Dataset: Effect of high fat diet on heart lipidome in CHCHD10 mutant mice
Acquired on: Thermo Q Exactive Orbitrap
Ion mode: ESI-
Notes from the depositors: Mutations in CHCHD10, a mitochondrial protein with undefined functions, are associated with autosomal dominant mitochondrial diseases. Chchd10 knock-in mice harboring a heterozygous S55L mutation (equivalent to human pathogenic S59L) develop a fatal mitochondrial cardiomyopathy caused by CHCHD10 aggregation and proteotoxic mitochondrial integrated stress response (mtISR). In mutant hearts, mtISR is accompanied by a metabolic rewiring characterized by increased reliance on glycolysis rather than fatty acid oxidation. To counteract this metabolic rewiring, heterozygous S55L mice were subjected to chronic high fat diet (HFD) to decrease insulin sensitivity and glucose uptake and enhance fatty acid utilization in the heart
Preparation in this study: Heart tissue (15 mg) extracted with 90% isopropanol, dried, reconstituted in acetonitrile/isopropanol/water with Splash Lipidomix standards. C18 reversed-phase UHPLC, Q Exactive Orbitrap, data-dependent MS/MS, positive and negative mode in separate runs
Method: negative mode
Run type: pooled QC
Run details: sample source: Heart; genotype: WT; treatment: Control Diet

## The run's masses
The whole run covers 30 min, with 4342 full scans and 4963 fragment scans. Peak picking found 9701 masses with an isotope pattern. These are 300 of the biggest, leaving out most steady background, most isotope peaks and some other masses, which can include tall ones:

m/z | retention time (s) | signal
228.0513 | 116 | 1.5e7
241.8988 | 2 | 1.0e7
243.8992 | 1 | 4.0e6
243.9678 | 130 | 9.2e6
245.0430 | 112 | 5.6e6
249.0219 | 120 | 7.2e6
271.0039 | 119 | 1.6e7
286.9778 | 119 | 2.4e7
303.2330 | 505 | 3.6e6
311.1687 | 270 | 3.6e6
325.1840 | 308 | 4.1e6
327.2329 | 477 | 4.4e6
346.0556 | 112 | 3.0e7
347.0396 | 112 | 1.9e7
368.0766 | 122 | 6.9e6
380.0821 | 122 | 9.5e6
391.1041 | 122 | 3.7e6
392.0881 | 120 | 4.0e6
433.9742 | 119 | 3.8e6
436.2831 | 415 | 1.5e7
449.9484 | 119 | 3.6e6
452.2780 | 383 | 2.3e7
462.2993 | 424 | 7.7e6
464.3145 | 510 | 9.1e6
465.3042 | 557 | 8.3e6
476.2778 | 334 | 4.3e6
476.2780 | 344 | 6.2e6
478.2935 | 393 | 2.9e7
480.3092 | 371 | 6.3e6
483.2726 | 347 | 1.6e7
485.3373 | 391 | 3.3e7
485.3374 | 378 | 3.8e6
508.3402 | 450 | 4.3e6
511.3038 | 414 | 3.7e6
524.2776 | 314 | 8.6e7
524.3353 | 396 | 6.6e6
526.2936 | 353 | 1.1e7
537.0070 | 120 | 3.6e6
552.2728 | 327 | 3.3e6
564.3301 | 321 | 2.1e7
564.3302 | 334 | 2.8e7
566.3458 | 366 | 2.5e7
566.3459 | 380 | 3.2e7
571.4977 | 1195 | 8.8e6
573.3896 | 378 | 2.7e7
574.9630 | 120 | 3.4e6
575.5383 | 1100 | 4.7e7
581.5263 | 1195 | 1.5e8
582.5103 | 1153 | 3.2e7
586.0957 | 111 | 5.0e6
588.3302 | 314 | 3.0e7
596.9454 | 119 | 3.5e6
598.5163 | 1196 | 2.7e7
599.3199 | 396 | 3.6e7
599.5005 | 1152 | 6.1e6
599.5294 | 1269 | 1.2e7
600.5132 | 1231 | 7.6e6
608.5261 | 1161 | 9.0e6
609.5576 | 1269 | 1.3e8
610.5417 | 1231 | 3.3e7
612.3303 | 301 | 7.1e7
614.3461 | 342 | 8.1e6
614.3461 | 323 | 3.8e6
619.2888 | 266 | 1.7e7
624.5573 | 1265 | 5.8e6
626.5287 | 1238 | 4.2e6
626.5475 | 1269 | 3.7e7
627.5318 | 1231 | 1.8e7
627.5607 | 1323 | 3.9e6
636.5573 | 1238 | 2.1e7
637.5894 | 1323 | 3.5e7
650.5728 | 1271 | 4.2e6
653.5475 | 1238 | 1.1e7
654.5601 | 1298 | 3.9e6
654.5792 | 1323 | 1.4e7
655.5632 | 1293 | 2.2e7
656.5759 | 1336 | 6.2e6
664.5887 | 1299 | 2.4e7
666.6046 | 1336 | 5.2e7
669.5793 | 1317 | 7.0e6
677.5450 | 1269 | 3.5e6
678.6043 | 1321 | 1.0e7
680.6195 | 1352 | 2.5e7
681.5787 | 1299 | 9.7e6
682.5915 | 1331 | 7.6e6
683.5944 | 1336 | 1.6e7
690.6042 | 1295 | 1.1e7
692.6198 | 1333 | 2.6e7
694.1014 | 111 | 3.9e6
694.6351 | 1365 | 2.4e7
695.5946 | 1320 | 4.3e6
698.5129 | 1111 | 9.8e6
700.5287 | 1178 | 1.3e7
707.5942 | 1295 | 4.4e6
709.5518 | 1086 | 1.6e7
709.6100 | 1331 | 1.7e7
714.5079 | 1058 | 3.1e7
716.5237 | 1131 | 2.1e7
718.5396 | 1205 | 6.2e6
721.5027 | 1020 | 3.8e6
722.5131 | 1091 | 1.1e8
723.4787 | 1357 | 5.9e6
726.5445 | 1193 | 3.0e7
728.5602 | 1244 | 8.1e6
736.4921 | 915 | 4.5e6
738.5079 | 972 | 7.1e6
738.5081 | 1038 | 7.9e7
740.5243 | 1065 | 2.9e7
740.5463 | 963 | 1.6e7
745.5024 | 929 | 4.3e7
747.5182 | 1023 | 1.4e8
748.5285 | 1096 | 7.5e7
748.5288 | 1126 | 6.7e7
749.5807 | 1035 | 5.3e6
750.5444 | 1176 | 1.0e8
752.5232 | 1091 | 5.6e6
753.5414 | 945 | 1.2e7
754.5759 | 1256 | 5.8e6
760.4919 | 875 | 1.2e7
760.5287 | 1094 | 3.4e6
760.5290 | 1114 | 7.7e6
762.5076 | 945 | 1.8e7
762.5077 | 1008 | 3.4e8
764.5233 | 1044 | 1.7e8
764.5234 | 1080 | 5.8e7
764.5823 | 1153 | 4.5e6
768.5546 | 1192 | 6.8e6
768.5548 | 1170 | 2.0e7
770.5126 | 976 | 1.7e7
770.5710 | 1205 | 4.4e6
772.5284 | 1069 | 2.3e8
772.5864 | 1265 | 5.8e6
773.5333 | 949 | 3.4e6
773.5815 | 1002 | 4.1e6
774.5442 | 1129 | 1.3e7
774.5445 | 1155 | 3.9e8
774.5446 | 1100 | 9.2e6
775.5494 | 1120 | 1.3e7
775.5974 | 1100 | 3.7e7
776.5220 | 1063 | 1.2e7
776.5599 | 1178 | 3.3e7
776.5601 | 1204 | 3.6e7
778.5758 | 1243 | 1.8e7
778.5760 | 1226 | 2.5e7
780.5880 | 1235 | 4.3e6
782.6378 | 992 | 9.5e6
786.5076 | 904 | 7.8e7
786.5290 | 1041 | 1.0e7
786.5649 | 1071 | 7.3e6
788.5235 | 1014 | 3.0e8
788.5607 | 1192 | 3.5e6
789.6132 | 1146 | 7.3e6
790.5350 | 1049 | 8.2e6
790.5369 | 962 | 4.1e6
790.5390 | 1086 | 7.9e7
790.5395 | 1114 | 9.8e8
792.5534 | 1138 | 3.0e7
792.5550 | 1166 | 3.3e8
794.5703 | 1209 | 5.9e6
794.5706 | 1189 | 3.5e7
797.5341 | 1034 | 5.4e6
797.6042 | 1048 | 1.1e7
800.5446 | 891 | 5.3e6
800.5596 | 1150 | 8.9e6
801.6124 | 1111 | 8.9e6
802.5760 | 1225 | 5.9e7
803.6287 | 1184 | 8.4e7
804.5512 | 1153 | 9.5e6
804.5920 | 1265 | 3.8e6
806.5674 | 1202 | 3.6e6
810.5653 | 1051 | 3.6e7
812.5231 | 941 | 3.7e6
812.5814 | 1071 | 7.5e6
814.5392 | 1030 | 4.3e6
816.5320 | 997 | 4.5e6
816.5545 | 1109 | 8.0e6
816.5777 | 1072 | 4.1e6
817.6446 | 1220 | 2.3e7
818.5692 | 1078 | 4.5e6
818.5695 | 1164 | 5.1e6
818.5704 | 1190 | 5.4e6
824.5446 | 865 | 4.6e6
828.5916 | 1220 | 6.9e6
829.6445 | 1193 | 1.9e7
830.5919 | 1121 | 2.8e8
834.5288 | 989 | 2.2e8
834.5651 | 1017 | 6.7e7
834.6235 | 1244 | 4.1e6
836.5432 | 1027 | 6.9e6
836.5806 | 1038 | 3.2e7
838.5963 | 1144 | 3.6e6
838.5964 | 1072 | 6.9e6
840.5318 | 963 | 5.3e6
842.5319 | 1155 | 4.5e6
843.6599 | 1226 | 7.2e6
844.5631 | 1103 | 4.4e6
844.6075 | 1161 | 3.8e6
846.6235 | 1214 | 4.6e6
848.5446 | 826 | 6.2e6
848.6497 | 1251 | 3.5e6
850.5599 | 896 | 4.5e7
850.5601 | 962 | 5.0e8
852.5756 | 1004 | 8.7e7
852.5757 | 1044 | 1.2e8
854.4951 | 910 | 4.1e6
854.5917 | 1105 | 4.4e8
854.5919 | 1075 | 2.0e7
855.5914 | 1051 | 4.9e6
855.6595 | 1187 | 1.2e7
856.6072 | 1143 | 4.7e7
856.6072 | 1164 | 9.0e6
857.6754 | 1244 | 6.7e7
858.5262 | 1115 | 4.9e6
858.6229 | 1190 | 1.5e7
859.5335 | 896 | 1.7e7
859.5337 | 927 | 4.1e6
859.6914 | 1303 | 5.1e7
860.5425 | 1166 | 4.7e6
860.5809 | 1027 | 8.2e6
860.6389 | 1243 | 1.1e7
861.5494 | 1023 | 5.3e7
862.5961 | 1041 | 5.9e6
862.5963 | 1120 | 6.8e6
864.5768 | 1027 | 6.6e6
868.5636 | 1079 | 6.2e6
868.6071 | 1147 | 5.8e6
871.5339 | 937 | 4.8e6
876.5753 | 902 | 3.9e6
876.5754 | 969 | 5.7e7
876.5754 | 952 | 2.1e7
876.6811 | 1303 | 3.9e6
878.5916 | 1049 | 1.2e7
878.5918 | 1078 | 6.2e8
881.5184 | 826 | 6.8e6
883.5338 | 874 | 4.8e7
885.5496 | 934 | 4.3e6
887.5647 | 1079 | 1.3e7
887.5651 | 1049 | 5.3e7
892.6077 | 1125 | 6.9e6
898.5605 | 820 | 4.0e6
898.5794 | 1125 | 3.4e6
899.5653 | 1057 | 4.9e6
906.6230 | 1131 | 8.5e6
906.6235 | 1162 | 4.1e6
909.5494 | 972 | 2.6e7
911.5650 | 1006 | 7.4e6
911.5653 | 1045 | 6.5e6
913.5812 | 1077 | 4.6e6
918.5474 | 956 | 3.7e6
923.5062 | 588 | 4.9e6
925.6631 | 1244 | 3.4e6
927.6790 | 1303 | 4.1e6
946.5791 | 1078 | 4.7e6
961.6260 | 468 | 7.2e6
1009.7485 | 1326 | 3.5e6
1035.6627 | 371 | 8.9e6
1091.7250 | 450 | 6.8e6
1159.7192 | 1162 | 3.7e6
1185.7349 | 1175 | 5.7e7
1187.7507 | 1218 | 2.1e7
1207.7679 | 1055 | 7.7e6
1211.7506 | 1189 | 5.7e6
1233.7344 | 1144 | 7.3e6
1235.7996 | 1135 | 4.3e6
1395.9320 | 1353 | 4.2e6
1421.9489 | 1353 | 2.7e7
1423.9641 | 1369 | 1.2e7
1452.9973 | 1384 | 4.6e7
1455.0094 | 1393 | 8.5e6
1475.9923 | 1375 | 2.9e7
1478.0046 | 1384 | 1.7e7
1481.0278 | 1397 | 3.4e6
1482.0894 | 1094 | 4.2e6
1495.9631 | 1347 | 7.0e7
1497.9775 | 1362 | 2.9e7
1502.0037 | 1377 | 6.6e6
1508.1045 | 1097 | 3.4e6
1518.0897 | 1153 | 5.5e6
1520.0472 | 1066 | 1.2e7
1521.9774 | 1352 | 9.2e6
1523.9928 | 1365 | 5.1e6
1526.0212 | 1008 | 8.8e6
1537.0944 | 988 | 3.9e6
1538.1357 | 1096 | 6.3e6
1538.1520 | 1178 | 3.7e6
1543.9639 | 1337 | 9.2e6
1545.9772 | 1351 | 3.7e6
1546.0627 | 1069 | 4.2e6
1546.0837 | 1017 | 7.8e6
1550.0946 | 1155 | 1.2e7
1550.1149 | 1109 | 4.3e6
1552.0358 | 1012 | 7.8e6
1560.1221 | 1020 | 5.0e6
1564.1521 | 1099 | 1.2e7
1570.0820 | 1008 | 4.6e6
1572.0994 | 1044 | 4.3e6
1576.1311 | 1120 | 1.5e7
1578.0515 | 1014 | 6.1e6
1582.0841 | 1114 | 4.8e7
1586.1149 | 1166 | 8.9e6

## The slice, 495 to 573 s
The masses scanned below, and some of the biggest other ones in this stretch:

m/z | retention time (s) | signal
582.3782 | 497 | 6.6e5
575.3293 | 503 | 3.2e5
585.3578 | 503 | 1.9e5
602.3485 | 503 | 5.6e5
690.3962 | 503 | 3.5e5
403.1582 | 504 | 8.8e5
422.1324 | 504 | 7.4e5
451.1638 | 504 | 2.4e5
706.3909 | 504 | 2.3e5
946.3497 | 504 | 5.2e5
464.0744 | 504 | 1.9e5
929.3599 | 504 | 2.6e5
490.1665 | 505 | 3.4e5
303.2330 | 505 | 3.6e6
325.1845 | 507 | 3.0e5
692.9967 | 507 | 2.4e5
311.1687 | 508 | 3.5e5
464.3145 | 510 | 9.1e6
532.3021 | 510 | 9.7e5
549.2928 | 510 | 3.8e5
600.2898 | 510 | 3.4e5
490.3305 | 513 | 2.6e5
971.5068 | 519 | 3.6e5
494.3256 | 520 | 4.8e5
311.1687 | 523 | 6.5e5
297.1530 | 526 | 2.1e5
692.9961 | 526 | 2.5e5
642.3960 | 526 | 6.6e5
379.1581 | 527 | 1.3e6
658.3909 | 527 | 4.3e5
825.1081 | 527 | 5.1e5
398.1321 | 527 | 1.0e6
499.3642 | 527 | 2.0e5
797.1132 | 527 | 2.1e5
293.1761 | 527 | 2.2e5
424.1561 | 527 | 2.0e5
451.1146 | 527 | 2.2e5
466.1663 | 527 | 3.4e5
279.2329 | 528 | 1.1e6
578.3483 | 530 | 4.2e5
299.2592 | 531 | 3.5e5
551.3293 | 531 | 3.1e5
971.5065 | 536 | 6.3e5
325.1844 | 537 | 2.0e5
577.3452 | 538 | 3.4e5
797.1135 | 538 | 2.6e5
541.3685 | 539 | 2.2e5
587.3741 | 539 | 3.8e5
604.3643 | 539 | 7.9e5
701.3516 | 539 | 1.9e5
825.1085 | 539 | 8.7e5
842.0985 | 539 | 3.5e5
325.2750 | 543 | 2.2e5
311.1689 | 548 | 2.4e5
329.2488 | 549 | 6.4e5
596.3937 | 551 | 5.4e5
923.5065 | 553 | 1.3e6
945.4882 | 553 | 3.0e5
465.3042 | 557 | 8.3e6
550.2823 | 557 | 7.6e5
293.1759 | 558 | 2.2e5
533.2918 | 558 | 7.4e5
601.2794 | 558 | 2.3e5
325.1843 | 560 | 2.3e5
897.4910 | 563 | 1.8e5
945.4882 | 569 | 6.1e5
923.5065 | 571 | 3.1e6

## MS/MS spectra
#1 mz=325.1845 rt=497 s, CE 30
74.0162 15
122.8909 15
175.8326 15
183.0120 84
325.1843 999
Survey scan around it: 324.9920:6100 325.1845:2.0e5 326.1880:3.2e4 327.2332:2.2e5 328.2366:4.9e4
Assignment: Ion formula probably C18H29O3S-.
Assigned peaks: 325.1843 C18H29O3S- (precursor) | 183.0120 C8H7O3S- (C10H22 lost)

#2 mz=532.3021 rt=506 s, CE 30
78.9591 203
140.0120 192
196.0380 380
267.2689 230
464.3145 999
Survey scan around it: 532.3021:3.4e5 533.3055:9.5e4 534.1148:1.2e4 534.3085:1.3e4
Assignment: A weak lead: LPE O-18:1, C23H48NO6P, [M-H+HCOONa]-. This ion alone may not settle the call.
Assigned peaks: 464.3145 C23H47NO6P- (CHNaO2 lost) | 267.2689 C18H35O- | 78.9591 O3P-

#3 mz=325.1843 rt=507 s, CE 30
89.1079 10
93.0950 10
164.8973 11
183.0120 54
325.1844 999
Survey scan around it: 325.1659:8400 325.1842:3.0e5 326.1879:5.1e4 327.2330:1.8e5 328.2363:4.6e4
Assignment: Likely formula C18H30O3S ([M-H]-, ion C18H29O3S-).
Assigned peaks: 325.1844 C18H29O3S- (precursor) | 183.0120 C8H7O3S- (C10H22 lost)

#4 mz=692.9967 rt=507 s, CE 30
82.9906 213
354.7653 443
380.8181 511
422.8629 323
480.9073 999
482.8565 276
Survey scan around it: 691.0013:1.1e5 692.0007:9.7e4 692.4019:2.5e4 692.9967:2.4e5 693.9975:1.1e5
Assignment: Likely inorganic or metal-containing ion.

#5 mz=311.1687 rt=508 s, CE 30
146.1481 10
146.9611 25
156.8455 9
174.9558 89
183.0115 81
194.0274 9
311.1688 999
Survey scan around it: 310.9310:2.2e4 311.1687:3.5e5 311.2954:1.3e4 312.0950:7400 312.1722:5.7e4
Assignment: Ion formula probably C17H27O3S-. This scan alone may not settle the call.

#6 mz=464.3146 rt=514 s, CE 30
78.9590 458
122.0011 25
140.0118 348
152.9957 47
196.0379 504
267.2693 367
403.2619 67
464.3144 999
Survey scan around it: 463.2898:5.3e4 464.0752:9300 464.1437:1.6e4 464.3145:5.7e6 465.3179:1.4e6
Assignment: Appears at about the same time as scan 2, and together they fit one molecule, C23H48NO6P, as [M-H+HCOONa]- there and [M-H]- here. So this ion is probably C23H47NO6P-.
Assigned peaks: 464.3144 C23H47NO6P- (precursor) | 403.2619 C21H40O5P- (C2H7NO lost) | 267.2693 C18H35O- (C5H12NO5P lost) | 196.0379 C5H11NO5P- | 152.9957 C3H6O5P- | 140.0118 C2H7NO4P- | 122.0011 C2H5NO3P- | 78.9590 O3P-

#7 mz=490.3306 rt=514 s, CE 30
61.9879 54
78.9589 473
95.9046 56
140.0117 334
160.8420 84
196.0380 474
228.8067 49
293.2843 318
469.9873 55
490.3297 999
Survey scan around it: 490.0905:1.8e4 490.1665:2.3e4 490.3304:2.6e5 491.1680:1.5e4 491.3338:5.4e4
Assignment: Composition C25H49NO6P-; not identified further.
Assigned peaks: 490.3297 C25H49NO6P- (precursor) | 293.2843 C20H37O- (C5H12NO5P lost) | 196.0380 C5H11NO5P- | 140.0117 C2H7NO4P- | 78.9589 O3P-

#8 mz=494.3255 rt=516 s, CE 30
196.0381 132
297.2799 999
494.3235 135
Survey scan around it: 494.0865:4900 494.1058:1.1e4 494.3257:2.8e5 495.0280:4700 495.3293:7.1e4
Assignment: [M-H]- of LPE 19:0, C24H50NO7P (rule-based lipid annotation). The spectrum gives chain length, not branching or attachment site.
Assigned peaks: 494.3235 C24H49NO7P- (precursor) | 297.2799 C19H37O2- (C5H12NO5P lost) | 196.0381 C5H11NO5P-

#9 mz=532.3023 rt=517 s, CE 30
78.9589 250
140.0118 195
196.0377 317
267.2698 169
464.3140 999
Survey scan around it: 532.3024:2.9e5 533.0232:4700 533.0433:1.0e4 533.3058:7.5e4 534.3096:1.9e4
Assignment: A weak lead: LPE O-18:1, C23H48NO6P, [M-H+HCOONa]-. This ion alone may not settle the call.
Assigned peaks: 464.3140 C23H47NO6P- (CHNaO2 lost) | 267.2698 C18H35O- | 78.9589 O3P-

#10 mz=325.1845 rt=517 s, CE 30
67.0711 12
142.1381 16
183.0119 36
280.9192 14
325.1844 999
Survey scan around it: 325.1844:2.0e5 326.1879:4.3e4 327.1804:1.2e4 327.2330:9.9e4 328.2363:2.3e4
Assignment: Ion formula probably C18H29O3S-.

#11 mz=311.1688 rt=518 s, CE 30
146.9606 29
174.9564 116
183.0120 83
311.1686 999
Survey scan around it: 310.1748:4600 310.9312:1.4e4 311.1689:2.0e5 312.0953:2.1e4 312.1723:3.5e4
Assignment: Likely formula C17H28O3S ([M-H]-, ion C17H27O3S-).

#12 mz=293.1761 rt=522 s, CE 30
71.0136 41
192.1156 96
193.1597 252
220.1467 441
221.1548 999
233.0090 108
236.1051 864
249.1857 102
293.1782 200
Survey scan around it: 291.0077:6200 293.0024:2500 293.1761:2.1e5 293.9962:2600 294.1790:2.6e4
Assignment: Likely CC(C)(C)C1=CC(O)(CCC(=O)O)C=C(C(C)(C)C)C1=O or a close isomer (C17H26O4, [M-H]-).
Possible structures for C17H26O4 [M-H]- (probability): CC(C)(C)C1=CC(O)(CCC(=O)O)C=C(C(C)(C)C)C1=O (0.44) | none of these (0.56)
Assigned peaks: 293.1782 C17H25O4- (precursor) | 249.1857 C16H25O2- (CO2 lost) | 236.1051 C13H16O4-• | 221.1548 C14H21O2- (C3H4O2 lost) | 220.1467 C14H20O2-• | 193.1597 C13H21O- (C4H4O3 lost) | 71.0136 C3H3O2-

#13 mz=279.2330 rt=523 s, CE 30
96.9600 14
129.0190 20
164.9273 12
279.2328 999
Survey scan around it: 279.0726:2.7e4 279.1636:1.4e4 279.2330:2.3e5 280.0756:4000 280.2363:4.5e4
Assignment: Ion formula probably C18H31O2-.

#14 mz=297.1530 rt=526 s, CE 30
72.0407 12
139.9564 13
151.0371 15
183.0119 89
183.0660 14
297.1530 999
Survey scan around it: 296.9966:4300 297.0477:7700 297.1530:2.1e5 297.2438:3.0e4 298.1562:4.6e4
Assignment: Ion formula probably C16H25O3S-.
Possible structures for C16H26O3S [M-H]- (probability): 4-decan-3-ylbenzenesulfonic acid, CCCCCCCC(CC)c1ccc(S(=O)(=O)O)cc1 (0.24) | none of these (0.76)
Assigned peaks: 297.1530 C16H25O3S- (precursor) | 183.0119 C8H7O3S- (C8H18 lost)

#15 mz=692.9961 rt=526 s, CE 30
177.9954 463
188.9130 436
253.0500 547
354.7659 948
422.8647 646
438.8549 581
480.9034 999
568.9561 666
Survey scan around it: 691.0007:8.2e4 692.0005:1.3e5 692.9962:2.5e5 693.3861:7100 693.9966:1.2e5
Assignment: Likely inorganic or metal-containing ion.

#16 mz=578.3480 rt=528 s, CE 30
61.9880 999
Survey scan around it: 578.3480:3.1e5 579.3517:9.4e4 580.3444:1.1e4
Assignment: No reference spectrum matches. Formula candidates: C35H48NO6-, score 0.57.

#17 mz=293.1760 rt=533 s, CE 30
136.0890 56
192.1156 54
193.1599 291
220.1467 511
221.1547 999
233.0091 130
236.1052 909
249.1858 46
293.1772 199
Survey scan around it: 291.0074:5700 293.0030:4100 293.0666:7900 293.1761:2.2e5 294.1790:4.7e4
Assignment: Composition C17H25O4-; not identified further.
Assigned peaks: 293.1772 C17H25O4- (precursor) | 249.1858 C16H25O2- (CO2 lost) | 236.1052 C13H16O4-• | 221.1547 C14H21O2- (C3H4O2 lost) | 220.1467 C14H20O2-• | 193.1599 C13H21O- (C4H4O3 lost)

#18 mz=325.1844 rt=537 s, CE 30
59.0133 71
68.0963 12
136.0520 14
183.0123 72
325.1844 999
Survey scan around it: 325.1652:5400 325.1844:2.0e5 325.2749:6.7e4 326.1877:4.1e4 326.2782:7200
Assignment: Likely formula C18H30O3S ([M-H]-, ion C18H29O3S-).
Assigned peaks: 325.1844 C18H29O3S- (precursor) | 183.0123 C8H7O3S- (C10H22 lost) | 136.0520 C8H8O2-• | 59.0133 C2H3O2-

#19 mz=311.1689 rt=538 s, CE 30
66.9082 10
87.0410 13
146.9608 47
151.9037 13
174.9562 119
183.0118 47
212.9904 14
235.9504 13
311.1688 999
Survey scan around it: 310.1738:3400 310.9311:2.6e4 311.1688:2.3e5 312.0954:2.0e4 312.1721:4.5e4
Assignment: Likely formula C17H28O3S ([M-H]-, ion C17H27O3S-).

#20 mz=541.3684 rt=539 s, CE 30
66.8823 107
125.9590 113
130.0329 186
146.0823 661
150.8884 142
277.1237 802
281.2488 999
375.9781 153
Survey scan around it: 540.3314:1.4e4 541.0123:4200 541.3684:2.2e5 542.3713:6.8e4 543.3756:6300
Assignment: Likely formula C29H54N2O5S ([M-H]-, ion C29H53N2O5S-).
Assigned peaks: 281.2488 C18H33O2- | 277.1237 C19H17O2- | 146.0823 C6H12NO3- | 130.0329 C5H8NOS-

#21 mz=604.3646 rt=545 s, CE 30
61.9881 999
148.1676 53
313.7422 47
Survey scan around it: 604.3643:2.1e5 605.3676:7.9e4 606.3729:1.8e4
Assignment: Appears at about the same time as scan 20, and the two masses fit one molecule, C29H54N2O5S, as [M-H]- there and [M+NO3]- here. Going by this scan only: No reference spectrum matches. Formula candidates: C37H50NO6-, score 0.62.

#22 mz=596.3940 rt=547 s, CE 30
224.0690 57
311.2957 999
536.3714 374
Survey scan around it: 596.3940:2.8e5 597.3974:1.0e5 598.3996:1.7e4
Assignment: [M+HCOO]- of LPC 20:0, C28H58NO7P (rule-based lipid annotation). Branching and the place of the chain on the backbone are not determined.
Assigned peaks: 536.3714 C27H55NO7P- (C2H4O2 lost) | 311.2957 C20H39O2- | 224.0690 C7H15NO5P-

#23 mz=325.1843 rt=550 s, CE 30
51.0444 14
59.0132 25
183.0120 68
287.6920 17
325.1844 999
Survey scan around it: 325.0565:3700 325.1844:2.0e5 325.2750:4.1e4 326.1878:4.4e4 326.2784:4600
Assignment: Ion formula probably C18H29O3S-.
Assigned peaks: 325.1844 C18H29O3S- (precursor) | 183.0120 C8H7O3S- (C10H22 lost) | 59.0132 C2H3O2-

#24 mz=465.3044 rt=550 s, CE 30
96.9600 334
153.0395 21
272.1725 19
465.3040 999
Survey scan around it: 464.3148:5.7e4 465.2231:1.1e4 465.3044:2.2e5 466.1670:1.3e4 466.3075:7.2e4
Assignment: [M-H]- of C27H46O4S; a weak lead is cholesterol sulfate, CC(C)CCCC(C)C1CCC2C3CC=C4CC(OS(=O)(=O)O)CCC4(C)C3CCC12C or something close to it.
Possible structures for C27H46O4S [M-H]- (probability): cholesterol sulfate, CC(C)CCCC(C)C1CCC2C3CC=C4CC(OS(=O)(=O)O)CCC4(C)C3CCC12C (0.40) | CC(CCC(C)(C)C)C1CCC2C3CC=C4CC(OS(=O)(=O)O)CCC4(C)C3CCC12C (0.09) | CC(C)CCCC(C)C1CC2C3CC=C4CC(OS(=O)(=O)O)CCC4(C)C3CCC2(C)C1 (0.08) | CC(C)CCCC(C)C1CCC2C3CC=C4CCCC(OS(=O)(=O)O)C4(C)C3CCC12C (0.07) | 5a-cholest-7-en-3b-ol sulfate, CC(C)CCCC(C)C1CCC2C3=CCC4CC(OS(=O)(=O)O)CCC4(C)C3CCC21C (0.04) | none of these (0.32)
Assigned peaks: 465.3040 C27H45O4S- (precursor) | 96.9600 HO4S-

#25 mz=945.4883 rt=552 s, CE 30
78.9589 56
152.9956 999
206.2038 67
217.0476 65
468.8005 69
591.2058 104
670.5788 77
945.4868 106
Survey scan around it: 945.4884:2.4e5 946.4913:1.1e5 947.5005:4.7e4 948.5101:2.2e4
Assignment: Likely DLCL 36:4, CCCCCC=CC=CCCCCCCCCC(=O)OCC(O)COP(=O)(O)OCC(O)COP(=O)(O)OCC(O)COC(=O)CCCCCCCCC=CC=CCCCCC or a close isomer (C45H82O15P2, [M+Na-2H]-). This ion alone may not settle the call.
Assigned peaks: 945.4868 C45H80NaO15P2- (precursor) | 78.9589 O3P-

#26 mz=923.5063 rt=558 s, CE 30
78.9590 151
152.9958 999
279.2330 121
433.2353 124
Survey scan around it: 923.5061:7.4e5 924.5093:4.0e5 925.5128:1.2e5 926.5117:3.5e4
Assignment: Elutes with scan 25, and together they fit one molecule, C45H82O15P2, as [M+Na-2H]- there and [M-H]- here. DLCL 36:4, CCCCCC=CC=CCCCCCCCCC(=O)OCC(O)COP(=O)(O)OCC(O)COP(=O)(O)OCC(O)COC(=O)CCCCCCCCC=CC=CCCCCC or a close isomer (C45H82O15P2, [M-H]-). Likely class: Glycerophospholipids.
Possible structures for C45H82O15P2 [M-H]- (probability): DLCL 36:4, CCCCCC=CC=CCCCCCCCCC(=O)OCC(O)COP(=O)(O)OCC(O)COP(=O)(O)OCC(O)COC(=O)CCCCCCCCC=CC=CCCCCC (0.42) | none of these (0.58)
Assigned peaks: 433.2353 C21H38O7P- | 279.2330 C18H31O2- | 152.9958 C3H6O5P- | 78.9590 O3P-

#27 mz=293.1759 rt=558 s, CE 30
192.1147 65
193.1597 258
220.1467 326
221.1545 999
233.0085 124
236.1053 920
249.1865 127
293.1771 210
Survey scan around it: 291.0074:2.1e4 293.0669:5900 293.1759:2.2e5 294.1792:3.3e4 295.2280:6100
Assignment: Composition C17H25O4-; not identified further. Likely class: Prenol lipids.
Assigned peaks: 293.1771 C17H25O4- (precursor) | 249.1865 C16H25O2- (CO2 lost) | 236.1053 C13H16O4-• | 221.1545 C14H21O2- (C3H4O2 lost) | 220.1467 C14H20O2-• | 193.1597 C13H21O- (C4H4O3 lost)

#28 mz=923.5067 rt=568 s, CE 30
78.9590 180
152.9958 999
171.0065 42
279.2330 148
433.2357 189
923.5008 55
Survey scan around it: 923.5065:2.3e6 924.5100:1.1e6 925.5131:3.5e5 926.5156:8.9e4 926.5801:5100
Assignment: Level 3: C45H82O15P2 | [M-H]- | *OCC(O)COP(=O)(O)OCC(O)COP(=O)(O)OCC(O)CO* with * = 2 chains, 36:4 in total or isomer.
Assigned peaks: 923.5008 C45H81O15P2- (precursor) | 433.2357 C21H38O7P- | 279.2330 C18H31O2- | 171.0065 C3H8O6P- | 152.9958 C3H6O5P- | 78.9590 O3P-

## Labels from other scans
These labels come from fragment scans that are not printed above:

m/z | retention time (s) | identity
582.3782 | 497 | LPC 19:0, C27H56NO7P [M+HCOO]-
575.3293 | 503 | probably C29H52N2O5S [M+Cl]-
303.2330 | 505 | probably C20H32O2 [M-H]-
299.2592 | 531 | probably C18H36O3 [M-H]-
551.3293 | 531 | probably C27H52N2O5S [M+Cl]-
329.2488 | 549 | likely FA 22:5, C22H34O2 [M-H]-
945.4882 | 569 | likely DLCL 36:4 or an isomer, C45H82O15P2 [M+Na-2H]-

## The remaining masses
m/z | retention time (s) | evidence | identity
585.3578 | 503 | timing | probably [M+HCOO]- of the molecule that gives 575.3293 (C29H52N2O5S)
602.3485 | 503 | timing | probably [M+NO3]- of the molecule that gives 575.3293 (C29H52N2O5S)
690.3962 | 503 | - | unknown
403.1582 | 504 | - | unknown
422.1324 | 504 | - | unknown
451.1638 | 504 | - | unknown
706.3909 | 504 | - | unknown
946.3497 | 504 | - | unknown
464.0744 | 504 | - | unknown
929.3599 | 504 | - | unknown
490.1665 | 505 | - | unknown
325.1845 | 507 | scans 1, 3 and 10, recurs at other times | probably C18H30O3S [M-H]- (perhaps background, or a peak's tail)
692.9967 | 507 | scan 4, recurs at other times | probably an inorganic or metal-containing ion (perhaps background, or a peak's tail)
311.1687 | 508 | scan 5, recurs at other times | tentatively C17H27O3S- (perhaps background, or a peak's tail)
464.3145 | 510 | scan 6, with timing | probably [M-H]- of the molecule that gives 532.3021 (tentatively LPE O-18:1)
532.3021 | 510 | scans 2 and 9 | tentatively LPE O-18:1, C23H48NO6P [M-H+HCOONa]-
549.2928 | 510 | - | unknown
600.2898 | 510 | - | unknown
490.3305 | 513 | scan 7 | C25H49NO6P-
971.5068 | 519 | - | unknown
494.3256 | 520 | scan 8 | LPE 19:0, C24H50NO7P [M-H]-
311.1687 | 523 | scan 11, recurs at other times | probably C17H28O3S [M-H]- (perhaps background, or a peak's tail)
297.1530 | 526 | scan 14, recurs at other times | tentatively C16H25O3S- (perhaps background, or a peak's tail)
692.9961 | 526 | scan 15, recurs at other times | probably an inorganic or metal-containing ion (perhaps background, or a peak's tail)
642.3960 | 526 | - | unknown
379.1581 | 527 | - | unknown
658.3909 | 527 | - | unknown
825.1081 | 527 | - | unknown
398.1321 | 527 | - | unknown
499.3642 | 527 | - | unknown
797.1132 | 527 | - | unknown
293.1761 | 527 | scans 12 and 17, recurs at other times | likely CC(C)(C)C1=CC(O)(CCC(=O)O)C=C(C(C)(C)C)C1=O or an isomer, C17H26O4 [M-H]-, usually a lab contaminant (perhaps background, or a peak's tail)
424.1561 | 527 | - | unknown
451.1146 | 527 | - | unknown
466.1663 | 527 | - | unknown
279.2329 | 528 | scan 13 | tentatively C18H31O2-
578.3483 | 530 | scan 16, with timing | probably [M+NO3]- of the molecule that gives 551.3293 (C27H52N2O5S)
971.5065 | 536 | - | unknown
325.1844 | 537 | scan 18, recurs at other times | probably C18H30O3S [M-H]- (perhaps background, or a peak's tail)
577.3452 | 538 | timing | probably [M+Cl]- of the molecule that gives 541.3685 (C29H54N2O5S)
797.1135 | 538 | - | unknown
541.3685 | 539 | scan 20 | probably C29H54N2O5S [M-H]-
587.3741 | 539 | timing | probably [M+HCOO]- of the molecule that gives 541.3685 (C29H54N2O5S)
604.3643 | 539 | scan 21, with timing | probably [M+NO3]- of the molecule that gives 541.3685 (C29H54N2O5S)
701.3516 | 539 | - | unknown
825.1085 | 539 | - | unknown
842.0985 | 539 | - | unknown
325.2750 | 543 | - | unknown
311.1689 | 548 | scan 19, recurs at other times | probably C17H28O3S [M-H]- (perhaps background, or a peak's tail)
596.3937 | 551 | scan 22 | LPC 20:0, C28H58NO7P [M+HCOO]-
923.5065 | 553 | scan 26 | DLCL 36:4 or an isomer, C45H82O15P2 [M-H]-
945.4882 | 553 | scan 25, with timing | probably [M+Na-2H]- of the molecule that gives 923.5065 (DLCL 36:4 or an isomer)
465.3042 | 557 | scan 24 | tentatively cholesterol sulfate or an isomer, C27H46O4S [M-H]-
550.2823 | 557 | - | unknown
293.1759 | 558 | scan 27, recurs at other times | C17H25O4- (perhaps background, or a peak's tail)
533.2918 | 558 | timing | probably [M-H+HCOONa]- of the molecule that gives 465.3042 (tentatively cholesterol sulfate or an isomer)
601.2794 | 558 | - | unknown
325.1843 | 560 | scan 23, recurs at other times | tentatively C18H29O3S- (perhaps background, or a peak's tail)
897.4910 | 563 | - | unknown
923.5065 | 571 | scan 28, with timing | probably [M-H]- of the molecule that gives 945.4882 (likely DLCL 36:4 or an isomer)

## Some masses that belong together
- At 503 s, 3 masses probably come from one molecule, C29H52N2O5S: 575.3293 [M+Cl]-, 585.3578 [M+HCOO]- and 602.3485 [M+NO3]-.
- At 510 s, 2 masses probably come from one molecule, tentatively LPE O-18:1 (C23H48NO6P): 532.3021 [M-H+HCOONa]- and 464.3145 [M-H]-.
- At 531 s, 2 masses probably come from one molecule, C27H52N2O5S: 551.3293 [M+Cl]- and 578.3483 [M+NO3]-.
- At 539 s, 4 masses probably come from one molecule, C29H54N2O5S: 541.3685 [M-H]-, 587.3741 [M+HCOO]-, 577.3452 [M+Cl]- and 604.3643 [M+NO3]-.
- At 553 s, 2 masses probably come from one molecule, DLCL 36:4 or an isomer (C45H82O15P2): 923.5065 [M-H]- and 945.4882 [M+Na-2H]-.
- At 557 s, 2 masses probably come from one molecule, tentatively cholesterol sulfate or an isomer (C27H46O4S): 465.3042 [M-H]- and 533.2918 [M-H+HCOONa]-.
- At 569 s, 2 masses probably come from one molecule, likely DLCL 36:4 or an isomer (C45H82O15P2): 945.4882 [M+Na-2H]- and 923.5065 [M-H]-.